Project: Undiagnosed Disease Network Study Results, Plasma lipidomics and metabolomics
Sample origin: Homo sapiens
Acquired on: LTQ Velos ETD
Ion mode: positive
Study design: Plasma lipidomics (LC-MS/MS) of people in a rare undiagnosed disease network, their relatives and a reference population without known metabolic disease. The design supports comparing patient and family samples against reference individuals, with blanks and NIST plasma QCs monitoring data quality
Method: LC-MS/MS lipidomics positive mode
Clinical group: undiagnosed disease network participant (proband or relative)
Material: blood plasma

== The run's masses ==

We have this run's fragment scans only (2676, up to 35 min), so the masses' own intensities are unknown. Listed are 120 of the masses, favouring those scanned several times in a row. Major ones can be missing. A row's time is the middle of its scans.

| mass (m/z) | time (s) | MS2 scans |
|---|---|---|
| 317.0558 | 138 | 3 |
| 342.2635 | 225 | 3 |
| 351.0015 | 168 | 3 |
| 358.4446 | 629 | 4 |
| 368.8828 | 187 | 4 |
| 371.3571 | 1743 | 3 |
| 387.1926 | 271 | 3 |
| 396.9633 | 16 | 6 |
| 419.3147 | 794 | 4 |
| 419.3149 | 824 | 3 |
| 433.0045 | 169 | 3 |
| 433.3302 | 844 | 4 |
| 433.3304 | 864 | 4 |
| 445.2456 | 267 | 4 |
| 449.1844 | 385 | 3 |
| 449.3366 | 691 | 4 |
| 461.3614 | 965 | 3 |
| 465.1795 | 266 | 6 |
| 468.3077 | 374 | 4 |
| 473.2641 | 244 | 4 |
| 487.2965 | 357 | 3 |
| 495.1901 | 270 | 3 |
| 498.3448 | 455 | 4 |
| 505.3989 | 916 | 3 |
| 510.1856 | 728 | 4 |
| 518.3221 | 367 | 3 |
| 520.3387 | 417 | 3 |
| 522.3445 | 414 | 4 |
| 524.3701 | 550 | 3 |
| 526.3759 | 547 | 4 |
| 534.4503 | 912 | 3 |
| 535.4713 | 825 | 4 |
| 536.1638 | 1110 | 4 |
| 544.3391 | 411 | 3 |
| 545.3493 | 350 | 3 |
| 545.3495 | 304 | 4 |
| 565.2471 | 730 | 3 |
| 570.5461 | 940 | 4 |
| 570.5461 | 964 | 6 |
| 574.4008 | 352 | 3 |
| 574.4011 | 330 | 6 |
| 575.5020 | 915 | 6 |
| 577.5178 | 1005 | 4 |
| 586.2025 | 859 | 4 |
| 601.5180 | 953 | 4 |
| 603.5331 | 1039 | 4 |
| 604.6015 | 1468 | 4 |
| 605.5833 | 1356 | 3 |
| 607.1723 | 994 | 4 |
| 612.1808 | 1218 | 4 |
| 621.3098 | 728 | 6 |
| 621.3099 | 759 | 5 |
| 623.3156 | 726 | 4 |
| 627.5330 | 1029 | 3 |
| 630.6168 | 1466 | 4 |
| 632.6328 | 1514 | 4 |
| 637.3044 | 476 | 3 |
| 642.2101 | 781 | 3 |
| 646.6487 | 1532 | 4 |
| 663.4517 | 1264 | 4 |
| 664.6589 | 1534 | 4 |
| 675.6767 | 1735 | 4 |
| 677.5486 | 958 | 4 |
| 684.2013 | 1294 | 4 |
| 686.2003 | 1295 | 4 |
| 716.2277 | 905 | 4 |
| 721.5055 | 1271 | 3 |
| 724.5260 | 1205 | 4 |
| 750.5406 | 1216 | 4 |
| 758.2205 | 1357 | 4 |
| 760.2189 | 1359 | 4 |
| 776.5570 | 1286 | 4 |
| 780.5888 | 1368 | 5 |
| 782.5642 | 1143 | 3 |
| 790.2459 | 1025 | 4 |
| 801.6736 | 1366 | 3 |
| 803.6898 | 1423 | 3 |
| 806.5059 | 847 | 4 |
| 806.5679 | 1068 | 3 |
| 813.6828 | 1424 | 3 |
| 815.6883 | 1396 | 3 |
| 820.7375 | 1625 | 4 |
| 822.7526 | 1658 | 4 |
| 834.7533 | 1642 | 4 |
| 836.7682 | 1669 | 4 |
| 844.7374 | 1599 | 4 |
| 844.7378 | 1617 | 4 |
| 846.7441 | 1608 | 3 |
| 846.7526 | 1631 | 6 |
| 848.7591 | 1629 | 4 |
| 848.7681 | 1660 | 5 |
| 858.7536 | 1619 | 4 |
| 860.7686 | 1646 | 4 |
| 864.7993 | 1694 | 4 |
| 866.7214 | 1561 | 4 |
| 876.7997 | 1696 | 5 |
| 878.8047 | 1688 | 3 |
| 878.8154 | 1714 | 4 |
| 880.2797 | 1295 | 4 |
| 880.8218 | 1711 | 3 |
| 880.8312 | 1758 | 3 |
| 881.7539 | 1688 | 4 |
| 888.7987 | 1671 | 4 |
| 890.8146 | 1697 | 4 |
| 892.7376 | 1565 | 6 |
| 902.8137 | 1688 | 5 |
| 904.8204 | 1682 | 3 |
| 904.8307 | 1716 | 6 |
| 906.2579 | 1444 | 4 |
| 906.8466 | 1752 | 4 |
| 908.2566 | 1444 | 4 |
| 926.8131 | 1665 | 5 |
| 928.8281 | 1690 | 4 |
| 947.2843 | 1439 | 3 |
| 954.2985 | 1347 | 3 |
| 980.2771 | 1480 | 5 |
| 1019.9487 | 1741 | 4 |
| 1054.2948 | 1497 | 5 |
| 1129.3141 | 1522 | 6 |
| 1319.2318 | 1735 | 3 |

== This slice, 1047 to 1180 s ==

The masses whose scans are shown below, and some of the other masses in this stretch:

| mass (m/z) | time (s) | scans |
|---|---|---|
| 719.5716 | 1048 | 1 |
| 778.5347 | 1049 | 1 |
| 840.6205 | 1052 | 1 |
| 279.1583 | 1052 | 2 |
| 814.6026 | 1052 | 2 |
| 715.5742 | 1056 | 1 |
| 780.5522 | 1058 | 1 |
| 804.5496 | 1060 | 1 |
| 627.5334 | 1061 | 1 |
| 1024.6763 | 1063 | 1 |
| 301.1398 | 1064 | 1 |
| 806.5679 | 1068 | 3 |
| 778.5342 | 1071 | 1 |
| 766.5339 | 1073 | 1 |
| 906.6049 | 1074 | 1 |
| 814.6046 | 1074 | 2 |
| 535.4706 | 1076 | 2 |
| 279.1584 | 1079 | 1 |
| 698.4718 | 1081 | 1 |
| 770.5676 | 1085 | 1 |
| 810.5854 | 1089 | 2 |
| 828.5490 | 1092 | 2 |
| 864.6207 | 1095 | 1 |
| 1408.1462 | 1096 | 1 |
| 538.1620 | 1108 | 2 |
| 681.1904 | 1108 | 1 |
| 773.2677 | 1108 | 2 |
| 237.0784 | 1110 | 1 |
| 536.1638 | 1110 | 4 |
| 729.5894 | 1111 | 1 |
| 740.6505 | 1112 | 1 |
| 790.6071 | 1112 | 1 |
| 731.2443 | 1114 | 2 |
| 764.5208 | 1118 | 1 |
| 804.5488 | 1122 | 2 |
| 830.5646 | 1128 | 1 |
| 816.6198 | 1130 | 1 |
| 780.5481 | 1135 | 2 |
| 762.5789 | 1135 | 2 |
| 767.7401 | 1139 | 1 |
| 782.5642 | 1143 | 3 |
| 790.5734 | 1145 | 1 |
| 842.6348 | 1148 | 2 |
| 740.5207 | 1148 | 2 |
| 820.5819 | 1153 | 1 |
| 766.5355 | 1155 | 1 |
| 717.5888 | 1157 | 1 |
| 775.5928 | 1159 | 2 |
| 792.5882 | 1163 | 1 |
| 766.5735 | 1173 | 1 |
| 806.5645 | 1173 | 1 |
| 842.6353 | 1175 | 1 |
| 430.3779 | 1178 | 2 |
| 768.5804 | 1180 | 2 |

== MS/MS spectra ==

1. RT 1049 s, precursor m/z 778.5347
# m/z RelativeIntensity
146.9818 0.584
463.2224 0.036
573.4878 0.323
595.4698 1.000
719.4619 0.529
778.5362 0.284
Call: Tentative composition C42H78NNaO8P+. Estimated probability 0.51. Likely class: Glycerophospholipids.
Fragment ions:
- 146.9818: C2H5NaO4P+
- 573.4878: C37H65O4+
- 719.4619: C39H69NaO8P+ (loss of C3H9N)
- 778.5362: precursor

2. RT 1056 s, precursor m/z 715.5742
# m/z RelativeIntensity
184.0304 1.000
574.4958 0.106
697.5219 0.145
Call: Tentative composition C40H80N2O6P+. Estimated probability 0.79.
Fragment ions:
- 574.4958: C33H69NO4P+

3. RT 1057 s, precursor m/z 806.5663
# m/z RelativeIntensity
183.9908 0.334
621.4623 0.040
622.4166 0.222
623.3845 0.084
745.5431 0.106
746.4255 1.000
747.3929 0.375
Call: Tentative composition C46H81NO8P+. Some main peaks are unassigned, so the spectrum may be mixed.

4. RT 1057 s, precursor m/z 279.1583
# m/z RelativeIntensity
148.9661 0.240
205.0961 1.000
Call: Tentative composition C16H23O4+. Some main peaks are unassigned, so the spectrum may be mixed.

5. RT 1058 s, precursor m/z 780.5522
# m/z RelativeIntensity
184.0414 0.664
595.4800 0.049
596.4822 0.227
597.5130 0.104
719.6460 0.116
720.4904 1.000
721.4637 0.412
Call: Tentative composition C44H79NO8P+. A better scan would help confirm this.

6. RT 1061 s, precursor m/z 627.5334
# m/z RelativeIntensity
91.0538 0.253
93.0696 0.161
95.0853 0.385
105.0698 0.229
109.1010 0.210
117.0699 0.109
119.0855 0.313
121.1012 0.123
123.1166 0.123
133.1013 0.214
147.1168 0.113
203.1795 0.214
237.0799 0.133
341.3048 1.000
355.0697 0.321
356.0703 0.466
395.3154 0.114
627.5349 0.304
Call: Tentative composition C41H71O4+. Estimated probability 0.56.
Fragment ions:
- 91.0538: C7H7+
- 93.0696: C7H9+
- 95.0853: C7H11+
- 105.0698: C8H9+
- 109.1010: C8H13+
- 117.0699: C9H9+
- 119.0855: C9H11+
- 121.1012: C9H13+
- 123.1166: C9H15+
- 133.1013: C10H13+
- 147.1168: C11H15+
- 203.1795: C15H23+
- 341.3048: C21H41O3+
- 395.3154: C24H43O4+
- 627.5349: precursor

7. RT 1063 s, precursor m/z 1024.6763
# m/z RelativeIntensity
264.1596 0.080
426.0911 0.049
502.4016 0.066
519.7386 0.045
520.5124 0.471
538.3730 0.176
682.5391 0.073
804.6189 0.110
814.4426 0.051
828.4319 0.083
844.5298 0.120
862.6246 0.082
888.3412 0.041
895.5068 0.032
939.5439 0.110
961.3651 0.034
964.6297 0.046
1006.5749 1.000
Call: Tentative composition C52H98NO18+. Some main peaks are unassigned, so the spectrum may be mixed.

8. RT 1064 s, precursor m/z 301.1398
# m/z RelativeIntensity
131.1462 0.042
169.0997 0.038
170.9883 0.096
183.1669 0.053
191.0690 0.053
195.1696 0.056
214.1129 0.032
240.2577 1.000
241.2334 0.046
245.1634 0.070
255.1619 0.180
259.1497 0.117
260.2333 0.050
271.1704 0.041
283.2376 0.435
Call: The ion is C16H22NaO4+. This ion alone may not settle the call. Some main peaks are unassigned, so the spectrum may be mixed.

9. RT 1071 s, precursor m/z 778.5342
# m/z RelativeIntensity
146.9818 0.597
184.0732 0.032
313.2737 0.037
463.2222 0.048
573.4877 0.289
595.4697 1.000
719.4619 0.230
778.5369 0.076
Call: Tentative composition C42H78NNaO8P+. Estimated probability 0.51. Likely class: Glycerophospholipids.
Fragment ions:
- 146.9818: C2H5NaO4P+
- 463.2222: C23H37NaO6P+
- 573.4877: C37H65O4+
- 719.4619: C39H69NaO8P+ (loss of C3H9N)
- 778.5369: precursor

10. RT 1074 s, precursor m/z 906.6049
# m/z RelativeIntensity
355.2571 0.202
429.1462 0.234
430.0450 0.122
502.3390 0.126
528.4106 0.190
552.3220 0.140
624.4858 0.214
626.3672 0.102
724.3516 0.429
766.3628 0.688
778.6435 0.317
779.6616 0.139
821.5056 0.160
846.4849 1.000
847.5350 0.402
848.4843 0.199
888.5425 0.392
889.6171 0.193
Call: Tentative composition C47H89NO13P+. Some main peaks are unassigned, so the spectrum may be mixed.

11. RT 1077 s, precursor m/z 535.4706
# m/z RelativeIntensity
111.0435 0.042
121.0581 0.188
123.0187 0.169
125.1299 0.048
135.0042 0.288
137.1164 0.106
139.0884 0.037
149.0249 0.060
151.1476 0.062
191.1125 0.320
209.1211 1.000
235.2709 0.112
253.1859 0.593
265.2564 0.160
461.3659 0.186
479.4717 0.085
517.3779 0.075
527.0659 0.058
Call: The ion is C34H63O4+. A better scan would help confirm this. Some main peaks are unassigned, so the spectrum may be mixed.

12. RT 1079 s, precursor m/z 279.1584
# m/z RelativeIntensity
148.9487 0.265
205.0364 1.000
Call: Tentative composition C16H23O4+. Some main peaks are unassigned, so the spectrum may be mixed.

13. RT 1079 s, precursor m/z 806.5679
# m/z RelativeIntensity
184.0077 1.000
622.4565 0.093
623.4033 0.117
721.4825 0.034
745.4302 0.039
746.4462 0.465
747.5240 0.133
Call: Tentative composition C46H81NO8P+.

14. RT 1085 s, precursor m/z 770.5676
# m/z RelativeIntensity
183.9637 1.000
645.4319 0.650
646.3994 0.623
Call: Tentative composition C43H81NO8P+.

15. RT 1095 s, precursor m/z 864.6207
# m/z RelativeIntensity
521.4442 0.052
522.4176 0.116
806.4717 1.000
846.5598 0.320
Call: Tentative composition C46H88NO13+. What was isolated is the M+2 isotope of that ion.

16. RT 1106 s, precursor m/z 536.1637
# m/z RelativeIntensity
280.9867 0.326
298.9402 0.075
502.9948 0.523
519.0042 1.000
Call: Reads as siloxane background ion. A better scan would help confirm this. Estimated probability 0.93.

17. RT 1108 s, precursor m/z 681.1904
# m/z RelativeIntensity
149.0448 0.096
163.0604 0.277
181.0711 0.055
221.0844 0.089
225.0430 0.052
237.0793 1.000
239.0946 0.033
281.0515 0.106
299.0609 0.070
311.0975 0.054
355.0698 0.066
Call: Small ions: 163.0604 C6H11O5+, 149.0448 C5H9O5+. Possible markers: 163.0604 (hexose oxonium).

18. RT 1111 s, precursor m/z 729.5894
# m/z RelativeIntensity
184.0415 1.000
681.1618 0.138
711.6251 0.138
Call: The ion is C41H82N2O6P+. A better scan would help confirm this. Some main peaks are unassigned, so the spectrum may be mixed.

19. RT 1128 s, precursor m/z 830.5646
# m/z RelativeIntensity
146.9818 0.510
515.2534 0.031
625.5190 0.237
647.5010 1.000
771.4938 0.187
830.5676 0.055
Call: C46H82NNaO8P+; most likely C46H82NO8P as [M+Na]+. No structure assigned. Estimated probability 0.78. Likely class: Glycerophospholipids.
Fragment ions:
- 146.9818: C2H5NaO4P+
- 625.5190: C41H69O4+
- 771.4938: C43H73NaO8P+ (loss of C3H9N)
- 830.5676: precursor

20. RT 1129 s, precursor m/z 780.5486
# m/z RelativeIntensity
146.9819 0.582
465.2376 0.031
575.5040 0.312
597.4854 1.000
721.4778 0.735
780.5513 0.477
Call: C42H80NNaO8P+; most likely C42H80NO8P as [M+Na]+. No structure assigned. Estimated probability 0.83. Likely class: Glycerophospholipids.
Fragment ions:
- 146.9819: C2H5NaO4P+
- 575.5040: C37H67O4+
- 721.4778: C39H71NaO8P+ (loss of C3H9N)
- 780.5513: precursor

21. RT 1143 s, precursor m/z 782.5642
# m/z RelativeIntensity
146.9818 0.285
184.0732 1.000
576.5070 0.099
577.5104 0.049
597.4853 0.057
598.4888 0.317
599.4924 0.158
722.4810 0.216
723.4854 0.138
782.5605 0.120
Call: Tentative composition C42H82NNaO8P+. Estimated probability 0.64. Likely class: Glycerophospholipids.
Fragment ions:
- 146.9818: C2H5NaO4P+
- 782.5605: precursor

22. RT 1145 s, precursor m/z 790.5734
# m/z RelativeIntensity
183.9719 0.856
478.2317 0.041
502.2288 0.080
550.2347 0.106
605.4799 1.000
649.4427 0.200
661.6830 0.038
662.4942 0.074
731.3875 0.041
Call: Tentative composition C46H81NO7P+. A better scan would help confirm this.

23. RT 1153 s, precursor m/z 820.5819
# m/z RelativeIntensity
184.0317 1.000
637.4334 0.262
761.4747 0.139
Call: Tentative composition C47H83NO8P+.

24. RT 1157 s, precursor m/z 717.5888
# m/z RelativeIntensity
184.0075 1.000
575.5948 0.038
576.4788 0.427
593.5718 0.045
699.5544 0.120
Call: Tentative composition C40H82N2O6P+. A better scan would help confirm this.

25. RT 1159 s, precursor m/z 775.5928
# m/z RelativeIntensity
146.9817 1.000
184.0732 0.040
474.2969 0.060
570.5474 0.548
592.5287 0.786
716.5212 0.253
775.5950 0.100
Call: Tentative composition C42H84N2O8P+. Estimated probability 0.79. Likely class: Glycerophospholipids. A better scan would help confirm this.
Fragment ions:
- 184.0732: C5H15NO4P+
- 474.2969: C24H45NO6P+
- 592.5287: C37H70NO4+
- 716.5212: C39H75NO8P+ (loss of C3H9N)
- 775.5950: precursor

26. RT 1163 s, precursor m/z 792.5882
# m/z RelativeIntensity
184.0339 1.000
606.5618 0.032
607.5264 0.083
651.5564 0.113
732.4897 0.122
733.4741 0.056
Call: Tentative composition C46H83NO7P+. Some main peaks are unassigned, so the spectrum may be mixed.

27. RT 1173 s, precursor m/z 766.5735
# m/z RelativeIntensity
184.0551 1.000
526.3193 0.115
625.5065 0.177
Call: Tentative composition C44H81NO7P+. Some main peaks are unassigned, so the spectrum may be mixed.

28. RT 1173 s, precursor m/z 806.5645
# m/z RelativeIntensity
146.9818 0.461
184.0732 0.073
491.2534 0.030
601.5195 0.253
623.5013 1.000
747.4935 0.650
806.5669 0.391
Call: Probably PC 36:3, C44H82NO8P, as [M+Na]+. Estimated probability 0.84.
Fragment ions:
- 146.9818: C2H5NaO4P+
- 601.5195: C39H69O4+
- 747.4935: C41H73NaO8P+ (loss of C3H9N)
- 806.5669: precursor

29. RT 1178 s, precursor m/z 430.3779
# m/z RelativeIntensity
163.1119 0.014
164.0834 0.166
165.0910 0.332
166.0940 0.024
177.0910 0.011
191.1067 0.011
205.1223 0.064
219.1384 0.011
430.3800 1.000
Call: Small ions: 165.0910 C10H13O2+. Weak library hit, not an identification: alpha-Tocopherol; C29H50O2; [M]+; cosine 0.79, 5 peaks.

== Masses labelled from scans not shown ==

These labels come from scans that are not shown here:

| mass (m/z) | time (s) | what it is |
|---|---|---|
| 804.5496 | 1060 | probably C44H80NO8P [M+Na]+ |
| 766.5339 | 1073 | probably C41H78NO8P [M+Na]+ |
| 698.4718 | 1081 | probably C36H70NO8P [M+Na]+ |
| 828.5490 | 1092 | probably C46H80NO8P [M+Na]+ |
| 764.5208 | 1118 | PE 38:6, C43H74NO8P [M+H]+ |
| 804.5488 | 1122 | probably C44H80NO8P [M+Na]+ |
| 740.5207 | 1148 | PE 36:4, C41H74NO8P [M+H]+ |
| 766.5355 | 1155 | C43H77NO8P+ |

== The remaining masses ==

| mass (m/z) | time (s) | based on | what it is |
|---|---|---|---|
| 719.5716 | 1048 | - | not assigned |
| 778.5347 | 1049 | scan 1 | tentatively C42H78NNaO8P+ |
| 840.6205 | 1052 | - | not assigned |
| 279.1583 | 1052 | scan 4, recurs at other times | tentatively C16H23O4+ (the spectrum may be mixed) (perhaps background, or a peak's tail) |
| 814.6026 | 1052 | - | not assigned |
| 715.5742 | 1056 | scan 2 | tentatively C40H80N2O6P+ |
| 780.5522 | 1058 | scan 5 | tentatively C44H79NO8P+ |
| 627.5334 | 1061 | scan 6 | tentatively C41H71O4+ |
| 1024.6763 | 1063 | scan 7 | tentatively C52H98NO18+ (the spectrum may be mixed) |
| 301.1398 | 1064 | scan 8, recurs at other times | probably C16H22NaO4+ (the spectrum may be mixed) (perhaps background, or a peak's tail) |
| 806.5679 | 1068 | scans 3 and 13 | tentatively C46H81NO8P+ (the spectrum may be mixed) |
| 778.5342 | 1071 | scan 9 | tentatively C42H78NNaO8P+ |
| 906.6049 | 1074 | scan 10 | tentatively C47H89NO13P+ (the spectrum may be mixed) |
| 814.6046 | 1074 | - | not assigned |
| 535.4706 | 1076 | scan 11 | probably C34H63O4+ (the spectrum may be mixed) |
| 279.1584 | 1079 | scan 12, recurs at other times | tentatively C16H23O4+ (the spectrum may be mixed) (perhaps background, or a peak's tail) |
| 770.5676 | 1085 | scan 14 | tentatively C43H81NO8P+ |
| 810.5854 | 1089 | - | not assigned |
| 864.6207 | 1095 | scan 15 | perhaps an isotope peak of C46H88NO13+ |
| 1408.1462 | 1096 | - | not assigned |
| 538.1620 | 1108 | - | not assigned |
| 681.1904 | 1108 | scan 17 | not assigned |
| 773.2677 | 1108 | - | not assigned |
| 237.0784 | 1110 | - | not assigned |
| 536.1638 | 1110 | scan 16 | probably a siloxane background ion |
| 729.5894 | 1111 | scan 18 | probably C41H82N2O6P+ (the spectrum may be mixed) |
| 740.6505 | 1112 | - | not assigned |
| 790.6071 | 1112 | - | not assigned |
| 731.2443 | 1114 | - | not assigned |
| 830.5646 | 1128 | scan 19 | probably C46H82NO8P [M+Na]+ |
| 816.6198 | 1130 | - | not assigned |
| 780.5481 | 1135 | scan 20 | probably C42H80NO8P [M+Na]+ |
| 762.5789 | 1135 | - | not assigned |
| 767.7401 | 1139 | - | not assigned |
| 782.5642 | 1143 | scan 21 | tentatively C42H82NNaO8P+ |
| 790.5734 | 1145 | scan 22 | tentatively C46H81NO7P+ |
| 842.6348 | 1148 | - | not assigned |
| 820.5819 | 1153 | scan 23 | tentatively C47H83NO8P+ |
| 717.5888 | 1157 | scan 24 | tentatively C40H82N2O6P+ |
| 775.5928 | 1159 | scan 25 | tentatively C42H84N2O8P+ |
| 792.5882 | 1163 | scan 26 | tentatively C46H83NO7P+ (the spectrum may be mixed) |
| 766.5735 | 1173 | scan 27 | tentatively C44H81NO7P+ (the spectrum may be mixed) |
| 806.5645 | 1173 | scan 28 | likely PC 36:3, C44H82NO8P [M+Na]+ |
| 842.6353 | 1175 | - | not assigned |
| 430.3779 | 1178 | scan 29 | not assigned |
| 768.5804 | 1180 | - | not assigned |